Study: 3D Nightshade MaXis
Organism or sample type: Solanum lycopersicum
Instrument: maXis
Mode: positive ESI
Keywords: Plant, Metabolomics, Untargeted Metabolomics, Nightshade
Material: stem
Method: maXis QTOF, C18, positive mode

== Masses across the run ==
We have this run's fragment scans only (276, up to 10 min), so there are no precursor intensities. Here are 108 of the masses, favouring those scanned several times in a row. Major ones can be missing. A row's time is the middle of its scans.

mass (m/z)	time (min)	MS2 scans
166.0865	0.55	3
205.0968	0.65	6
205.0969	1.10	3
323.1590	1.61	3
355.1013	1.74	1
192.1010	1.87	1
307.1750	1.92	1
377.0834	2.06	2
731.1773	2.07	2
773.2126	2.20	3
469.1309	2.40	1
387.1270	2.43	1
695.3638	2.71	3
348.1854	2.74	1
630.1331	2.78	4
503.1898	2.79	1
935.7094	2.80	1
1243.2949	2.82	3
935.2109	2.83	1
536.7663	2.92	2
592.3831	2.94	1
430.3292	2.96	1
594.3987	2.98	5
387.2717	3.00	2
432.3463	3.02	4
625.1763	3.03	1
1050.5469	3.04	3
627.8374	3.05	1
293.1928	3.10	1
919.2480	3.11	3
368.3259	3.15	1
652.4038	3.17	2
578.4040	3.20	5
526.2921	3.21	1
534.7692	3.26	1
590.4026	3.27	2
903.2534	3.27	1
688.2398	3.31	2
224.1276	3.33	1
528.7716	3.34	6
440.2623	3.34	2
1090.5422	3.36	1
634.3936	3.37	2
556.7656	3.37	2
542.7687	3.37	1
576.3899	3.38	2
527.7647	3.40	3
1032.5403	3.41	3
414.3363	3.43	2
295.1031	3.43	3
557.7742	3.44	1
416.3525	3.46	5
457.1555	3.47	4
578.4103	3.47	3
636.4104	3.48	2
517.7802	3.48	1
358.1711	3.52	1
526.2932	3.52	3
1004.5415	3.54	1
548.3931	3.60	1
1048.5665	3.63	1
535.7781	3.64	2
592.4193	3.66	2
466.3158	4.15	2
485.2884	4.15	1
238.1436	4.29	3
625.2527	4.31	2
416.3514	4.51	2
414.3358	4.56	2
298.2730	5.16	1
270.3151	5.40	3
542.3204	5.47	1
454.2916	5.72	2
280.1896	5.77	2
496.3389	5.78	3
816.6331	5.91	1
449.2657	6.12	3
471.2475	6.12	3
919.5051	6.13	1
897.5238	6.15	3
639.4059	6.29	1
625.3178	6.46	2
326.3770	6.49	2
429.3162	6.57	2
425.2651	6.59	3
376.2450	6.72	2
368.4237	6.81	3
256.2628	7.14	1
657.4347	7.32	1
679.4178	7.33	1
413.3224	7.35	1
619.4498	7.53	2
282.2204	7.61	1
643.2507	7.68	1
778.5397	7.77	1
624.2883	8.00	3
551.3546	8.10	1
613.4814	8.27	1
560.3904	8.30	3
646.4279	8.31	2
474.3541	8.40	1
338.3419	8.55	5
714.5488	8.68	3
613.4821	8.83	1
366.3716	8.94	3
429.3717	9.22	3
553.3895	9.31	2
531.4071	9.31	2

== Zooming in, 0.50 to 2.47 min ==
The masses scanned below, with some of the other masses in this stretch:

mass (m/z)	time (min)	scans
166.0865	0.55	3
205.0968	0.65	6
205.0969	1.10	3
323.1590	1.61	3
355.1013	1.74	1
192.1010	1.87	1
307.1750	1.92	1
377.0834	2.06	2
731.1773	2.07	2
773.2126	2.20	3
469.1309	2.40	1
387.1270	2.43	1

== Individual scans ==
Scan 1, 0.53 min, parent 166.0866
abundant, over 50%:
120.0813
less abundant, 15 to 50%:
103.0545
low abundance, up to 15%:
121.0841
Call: Putatively Phenylalanine (C9H11NO2, [M+H]+): c1cccc(CC(N)C(=O)O)c1.
Peaks:
- m/z 120.0813 C8H10N+ loss of CH2O2
- m/z 103.0545 C8H7+ loss of CH5NO2

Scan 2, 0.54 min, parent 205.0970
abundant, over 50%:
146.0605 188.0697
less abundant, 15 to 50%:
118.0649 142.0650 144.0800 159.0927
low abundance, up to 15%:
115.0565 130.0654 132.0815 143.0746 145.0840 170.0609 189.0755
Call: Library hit: Tryptophan; C11H12N2O2; [M+H]+; NC(Cc1c[nH]c2ccccc12)C(=O)O.
Peaks:
- m/z 188.0697 C11H10NO2+ loss of NH3
- m/z 146.0605 C9H8NO+ loss of C2H5NO
- m/z 144.0800 C10H10N+ loss of CH3NO2
- m/z 142.0650 C10H8N+ loss of CH5NO2
- m/z 132.0815 C9H10N+ (*Cc1c[nH]c2ccccc12)
- m/z 130.0654 C9H8N+ indolylmethyl (quinolinium)
- m/z 118.0649 C8H8N+ (*c1c[nH]c2ccccc12)

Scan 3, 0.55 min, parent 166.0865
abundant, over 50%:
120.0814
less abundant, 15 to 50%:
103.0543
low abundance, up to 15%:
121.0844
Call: [M+H]+ of Phenylalanine (C9H11NO2); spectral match. NC(Cc1ccccc1)C(=O)O.
Peaks:
- m/z 120.0814 C8H10N+ loss of CH2O2
- m/z 103.0543 C8H7+ loss of CH5NO2

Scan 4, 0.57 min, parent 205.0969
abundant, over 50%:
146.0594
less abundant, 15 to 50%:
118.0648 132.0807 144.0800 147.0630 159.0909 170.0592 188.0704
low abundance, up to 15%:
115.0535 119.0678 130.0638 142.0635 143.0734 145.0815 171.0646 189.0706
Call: Putatively Tryptophan (C11H12N2O2, [M+H]+): NC(Cc1c[nH]c2ccccc12)C(=O)O.
Peaks:
- m/z 188.0704 C11H10NO2+ loss of NH3
- m/z 170.0592 C11H8NO+ loss of H2O + NH3
- m/z 159.0909 C10H11N2+ tryptophan immonium
- m/z 146.0594 C9H8NO+ loss of C2H5NO
- m/z 144.0800 C10H10N+ loss of CH3NO2
- m/z 143.0734 C10H9N+•
- m/z 132.0807 C9H10N+ (*Cc1c[nH]c2ccccc12)
- m/z 130.0638 C9H8N+ indolylmethyl (quinolinium)
- m/z 118.0648 C8H8N+ (*c1c[nH]c2ccccc12)
- m/z 115.0535 C9H7+ loss of C2H6N2O2

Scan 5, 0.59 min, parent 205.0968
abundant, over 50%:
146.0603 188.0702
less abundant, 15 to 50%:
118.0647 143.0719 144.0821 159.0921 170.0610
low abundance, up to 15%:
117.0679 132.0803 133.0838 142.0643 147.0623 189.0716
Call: [M+H]+ of Tryptophan (C11H12N2O2); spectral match. NC(Cc1c[nH]c2ccccc12)C(=O)O.
Peaks:
- m/z 188.0702 C11H10NO2+ loss of NH3
- m/z 159.0921 C10H11N2+ tryptophan immonium
- m/z 146.0603 C9H8NO+ loss of C2H5NO
- m/z 143.0719 C10H9N+•
- m/z 142.0643 C10H8N+ loss of CH5NO2
- m/z 132.0803 C9H10N+ (*Cc1c[nH]c2ccccc12)
- m/z 118.0647 C8H8N+ (*c1c[nH]c2ccccc12)

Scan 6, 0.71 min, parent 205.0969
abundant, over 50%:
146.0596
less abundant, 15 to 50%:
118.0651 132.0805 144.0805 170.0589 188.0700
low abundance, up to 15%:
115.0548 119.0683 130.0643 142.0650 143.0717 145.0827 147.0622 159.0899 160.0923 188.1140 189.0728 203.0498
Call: Tryptophan, C11H12N2O2, [M+H]+, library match (level 2). SMILES NC(Cc1c[nH]c2ccccc12)C(=O)O.
Peaks:
- m/z 188.0700 C11H10NO2+ loss of NH3
- m/z 170.0589 C11H8NO+ loss of H2O + NH3
- m/z 146.0596 C9H8NO+ loss of C2H5NO
- m/z 144.0805 C10H10N+ loss of CH3NO2
- m/z 143.0717 C10H9N+•
- m/z 142.0650 C10H8N+ loss of CH5NO2
- m/z 132.0805 C9H10N+ (*Cc1c[nH]c2ccccc12)
- m/z 130.0643 C9H8N+ indolylmethyl (quinolinium)
- m/z 118.0651 C8H8N+ (*c1c[nH]c2ccccc12)

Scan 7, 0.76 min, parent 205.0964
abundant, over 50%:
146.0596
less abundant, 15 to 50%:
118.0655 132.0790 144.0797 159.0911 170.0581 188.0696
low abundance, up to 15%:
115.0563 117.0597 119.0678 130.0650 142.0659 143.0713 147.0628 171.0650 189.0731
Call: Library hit: Tryptophan; C11H12N2O2; [M+H]+; NC(Cc1c[nH]c2ccccc12)C(=O)O.
Peaks:
- m/z 188.0696 C11H10NO2+ loss of NH3
- m/z 159.0911 C10H11N2+ tryptophan immonium
- m/z 146.0596 C9H8NO+ loss of C2H5NO
- m/z 144.0797 C10H10N+ loss of CH3NO2
- m/z 142.0659 C10H8N+ loss of CH5NO2
- m/z 130.0650 C9H8N+ indolylmethyl (quinolinium)
- m/z 118.0655 C8H8N+ (*c1c[nH]c2ccccc12)

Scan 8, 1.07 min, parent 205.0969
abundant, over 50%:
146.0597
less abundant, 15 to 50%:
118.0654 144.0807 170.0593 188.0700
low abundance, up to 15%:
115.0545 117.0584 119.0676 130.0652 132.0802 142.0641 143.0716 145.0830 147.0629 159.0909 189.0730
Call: C11H12N2O2, seen as [M+H]+. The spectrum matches Tryptophan, NC(Cc1c[nH]c2ccccc12)C(=O)O (MSI level 2).
Peaks:
- m/z 188.0700 C11H10NO2+ loss of NH3
- m/z 170.0593 C11H8NO+ loss of H2O + NH3
- m/z 159.0909 C10H11N2+ tryptophan immonium
- m/z 146.0597 C9H8NO+ loss of C2H5NO
- m/z 144.0807 C10H10N+ loss of CH3NO2
- m/z 142.0641 C10H8N+ loss of CH5NO2
- m/z 132.0802 C9H10N+ (*Cc1c[nH]c2ccccc12)
- m/z 130.0652 C9H8N+ indolylmethyl (quinolinium)
- m/z 118.0654 C8H8N+ (*c1c[nH]c2ccccc12)
- m/z 115.0545 C9H7+ loss of C2H6N2O2

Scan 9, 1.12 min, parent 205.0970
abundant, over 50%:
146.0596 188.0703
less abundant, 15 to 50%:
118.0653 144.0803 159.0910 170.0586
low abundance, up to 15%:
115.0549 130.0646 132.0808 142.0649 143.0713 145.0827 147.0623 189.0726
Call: [M+H]+ of Tryptophan (C11H12N2O2); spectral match. NC(Cc1c[nH]c2ccccc12)C(=O)O.
Peaks:
- m/z 188.0703 C11H10NO2+ loss of NH3
- m/z 170.0586 C11H8NO+ loss of H2O + NH3
- m/z 159.0910 C10H11N2+ tryptophan immonium
- m/z 146.0596 C9H8NO+ loss of C2H5NO
- m/z 144.0803 C10H10N+ loss of CH3NO2
- m/z 142.0649 C10H8N+ loss of CH5NO2
- m/z 132.0808 C9H10N+ (*Cc1c[nH]c2ccccc12)
- m/z 130.0646 C9H8N+ indolylmethyl (quinolinium)
- m/z 118.0653 C8H8N+ (*c1c[nH]c2ccccc12)
- m/z 115.0549 C9H7+ loss of C2H6N2O2

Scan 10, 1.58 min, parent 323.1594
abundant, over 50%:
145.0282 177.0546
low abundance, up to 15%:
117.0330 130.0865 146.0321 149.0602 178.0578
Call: Likely formula C16H22N2O5 ([M+H]+, ion C16H23N2O5+). (p = 1.00).
Peaks:
- m/z 177.0546 C10H9O3+ loss of C6H14N2O2
- m/z 149.0602 C9H9O2+ loss of C7H14N2O3
- m/z 145.0282 C9H5O2+ loss of C7H18N2O3
- m/z 130.0865 C6H12NO2+ loss of C10H11NO3
- m/z 117.0330 C8H5O+
Ranked candidates for C16H22N2O5 [M+H]+:
- Feruloyl lysine, COc1cc(C=CC(=O)NCCCCC(N)C(=O)O)ccc1O (in silico): 12%
- COc1cc(C=CC(=O)NC(CCCCN)C(=O)O)ccc1O (in silico): 3%
- other: 85%

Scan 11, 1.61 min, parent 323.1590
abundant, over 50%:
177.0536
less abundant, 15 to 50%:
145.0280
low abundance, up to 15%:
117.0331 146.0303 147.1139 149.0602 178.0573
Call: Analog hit: Feruloylputrescine | COc1cc(C=CC(=O)NCCCCN)ccc1O | [M+H]+ | delta +58.0055 | +C2H2O2. (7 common, 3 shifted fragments) Ion C16H23N2O5+, neutral C16H22N2O5.
Peaks:
- m/z 177.0536 C10H9O3+ loss of C6H14N2O2
- m/z 149.0602 C9H9O2+ loss of C7H14N2O3
- m/z 145.0280 C9H5O2+ loss of C7H18N2O3
- m/z 117.0331 C8H5O+

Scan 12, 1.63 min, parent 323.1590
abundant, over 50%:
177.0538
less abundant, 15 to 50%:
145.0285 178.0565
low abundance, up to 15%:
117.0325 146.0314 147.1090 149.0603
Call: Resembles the [M+H]+ spectrum of Feruloylputrescine (COc1cc(C=CC(=O)NCCCCN)ccc1O, m/z 265.1547); the precursor differs by +C2H2O2. 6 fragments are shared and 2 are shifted. Formula C16H22N2O5, [M+H]+.
Peaks:
- m/z 177.0538 C10H9O3+ loss of C6H14N2O2
- m/z 149.0603 C9H9O2+ loss of C7H14N2O3
- m/z 145.0285 C9H5O2+ loss of C7H18N2O3
- m/z 117.0325 C8H5O+

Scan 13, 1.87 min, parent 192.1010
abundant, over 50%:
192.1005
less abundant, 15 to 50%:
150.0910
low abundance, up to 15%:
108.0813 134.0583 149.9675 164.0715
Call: Composition C11H14NO2+; not identified further. This scan alone may not settle the call. (p = 0.96).
Peaks:
- m/z 192.1005 C11H14NO2+ precursor
- m/z 150.0910 C9H12NO+ loss of C2H2O
- m/z 108.0813 C7H10N+ loss of C4H4O2

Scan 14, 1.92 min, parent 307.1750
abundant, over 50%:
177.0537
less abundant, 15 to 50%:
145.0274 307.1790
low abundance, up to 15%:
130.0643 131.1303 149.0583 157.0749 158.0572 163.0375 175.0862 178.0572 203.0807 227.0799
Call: [M+H]+ of C15H22N4O3; best candidate, uncertain: Feruloyl agmatine, COc1cc(C=CC(=O)NCCCCNC(=N)N)ccc1O. (p = 0.66). Class: Cinnamic acids and derivatives.
Peaks:
- m/z 307.1790 C15H23N4O3+ precursor
- m/z 203.0807 C11H11N2O2+ loss of C4H12N2O
- m/z 177.0537 C10H9O3+ loss of C5H14N4
- m/z 175.0862 C10H11N2O+ loss of C5H12N2O2
- m/z 157.0749 C10H9N2+ loss of C5H14N2O3
- m/z 145.0274 C9H5O2+ loss of C6H18N4O
- m/z 130.0643 C9H8N+ loss of C6H15N3O3
Ranked candidates for C15H22N4O3 [M+H]+:
- Feruloyl agmatine, COc1cc(C=CC(=O)NCCCCNC(=N)N)ccc1O: 66%
- other: 34%

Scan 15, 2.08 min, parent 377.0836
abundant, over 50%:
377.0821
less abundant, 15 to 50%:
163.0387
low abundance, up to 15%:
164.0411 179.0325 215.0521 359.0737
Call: Chlorogenic Acid, O=C(C=Cc1ccc(O)c(O)c1)OC1CC(O)(C(=O)O)CC(O)C1O or a close isomer (C16H18O9, [M+Na]+). (p = 0.91).
Peaks:
- m/z 377.0821 C16H18NaO9+ precursor
- m/z 359.0737 C16H16NaO8+ loss of H2O
- m/z 215.0521 C7H12NaO6+ loss of C9H6O3
- m/z 179.0325 C9H7O4+ loss of C7H11NaO5
- m/z 163.0387 C9H7O3+
Ranked candidates for C16H18O9 [M+Na]+:
- Chlorogenic Acid, O=C(C=Cc1ccc(O)c(O)c1)OC1CC(O)(C(=O)O)CC(O)C1O: 47%
- Cryptochlorogenic acid, O=C(C=Cc1ccc(O)c(O)c1)OC1C(O)CC(O)(C(=O)O)CC1O: 8%
- 1-Caffeoylquinic acid, O=C(C=Cc1ccc(O)c(O)c1)OC1(C(=O)O)CC(O)C(O)C(O)C1: 7%
- O=C(C=Cc1ccc(O)c(O)c1)OC(=O)C1(O)CC(O)C(O)C(O)C1: 4%
- O=C(C=Cc1cccc(O)c1O)OC1C(O)CC(O)(C(=O)O)CC1O: 4%
- other: 30%

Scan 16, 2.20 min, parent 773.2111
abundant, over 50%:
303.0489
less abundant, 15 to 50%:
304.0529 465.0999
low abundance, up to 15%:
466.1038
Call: Tentatively CC1OC(OCC2OC(Oc3cc(O)c4c(=O)c(OC5OC(CO)C(O)C(O)C5O)c(-c5ccc(O)c(O)c5)oc4c3)C(O)C(O)C2O)C(O)C(O)C1O or a related isomer (C33H40O21, [M+H]+). (p = 0.53). Class: Flavonoids.
Peaks:
- m/z 465.0999 C21H21O12+
- m/z 303.0489 C15H11O7+

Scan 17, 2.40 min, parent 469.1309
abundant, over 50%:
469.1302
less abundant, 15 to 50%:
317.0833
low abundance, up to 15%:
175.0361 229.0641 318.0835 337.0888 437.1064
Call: Likely Gaultherin, COC(=O)c1ccccc1OC1OC(COC2OCC(O)C(O)C2O)C(O)C(O)C1O or a close isomer (C19H26O12, [M+Na]+). (p = 0.89).
Peaks:
- m/z 469.1302 C19H26NaO12+ precursor
- m/z 437.1064 C18H22NaO11+ loss of CH4O
- m/z 337.0888 C14H18NaO8+ loss of C5H8O4
- m/z 317.0833 C11H18NaO9+ loss of C8H8O3
- m/z 229.0641 C17H9O+
- m/z 175.0361 C8H8NaO3+
Ranked candidates for C19H26O12 [M+Na]+:
- Gaultherin, COC(=O)c1ccccc1OC1OC(COC2OCC(O)C(O)C2O)C(O)C(O)C1O: 40%
- other: 60%

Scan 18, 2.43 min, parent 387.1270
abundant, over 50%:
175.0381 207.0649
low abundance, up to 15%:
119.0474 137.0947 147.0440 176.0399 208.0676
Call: Likely formula C17H22O10 ([M+H]+, ion C17H23O10+). (p = 0.99). Class: Cinnamic acids and derivatives.
Peaks:
- m/z 207.0649 C11H11O4+ loss of C6H12O6
- m/z 175.0381 C10H7O3+
- m/z 147.0440 C9H7O2+
Ranked candidates for C17H22O10 [M+H]+:
- COc1cc(C=CC(=O)OCC2OC(O)C(O)C(O)C2O)cc(OC)c1O: 11%
- Sinapoylhexoside, COc1cc(C=CC(=O)OC2OC(CO)C(O)C(O)C2O)cc(OC)c1O: 10%
- other: 79%

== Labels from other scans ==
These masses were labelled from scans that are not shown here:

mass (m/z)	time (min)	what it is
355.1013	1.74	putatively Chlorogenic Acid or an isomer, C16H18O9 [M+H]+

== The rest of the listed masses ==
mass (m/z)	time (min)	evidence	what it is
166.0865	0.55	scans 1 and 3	putatively Phenylalanine, C9H11NO2 [M+H]+
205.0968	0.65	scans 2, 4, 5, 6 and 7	putatively Tryptophan, C11H12N2O2 [M+H]+
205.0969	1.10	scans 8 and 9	putatively Tryptophan, C11H12N2O2 [M+H]+
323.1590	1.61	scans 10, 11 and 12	probably C16H22N2O5 [M+H]+
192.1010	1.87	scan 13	probably C11H14NO2+
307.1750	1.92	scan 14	tentatively Feruloyl agmatine, C15H22N4O3 [M+H]+
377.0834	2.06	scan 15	Chlorogenic Acid or an isomer, C16H18O9 [M+Na]+
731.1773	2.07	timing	probably [2M+Na]+ of the molecule that gives 377.0834 (Chlorogenic Acid or an isomer)
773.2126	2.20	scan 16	tentatively CC1OC(OCC2OC(Oc3cc(O)c4c(=O)c(OC5OC(CO)C(O)C(O)C5O)c(-c5ccc(O)c(O)c5)oc4c3)C(O)C(O)C2O)C(O)C(O)C1O or an isomer, C33H40O21 [M+H]+
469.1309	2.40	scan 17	likely Gaultherin or an isomer, C19H26O12 [M+Na]+
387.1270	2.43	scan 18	probably C17H22O10 [M+H]+

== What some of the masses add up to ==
- At 2.06 min, 2 masses probably come from one molecule, Chlorogenic Acid or an isomer (C16H18O9): 377.0834 [M+Na]+ and 731.1773 [2M+Na]+.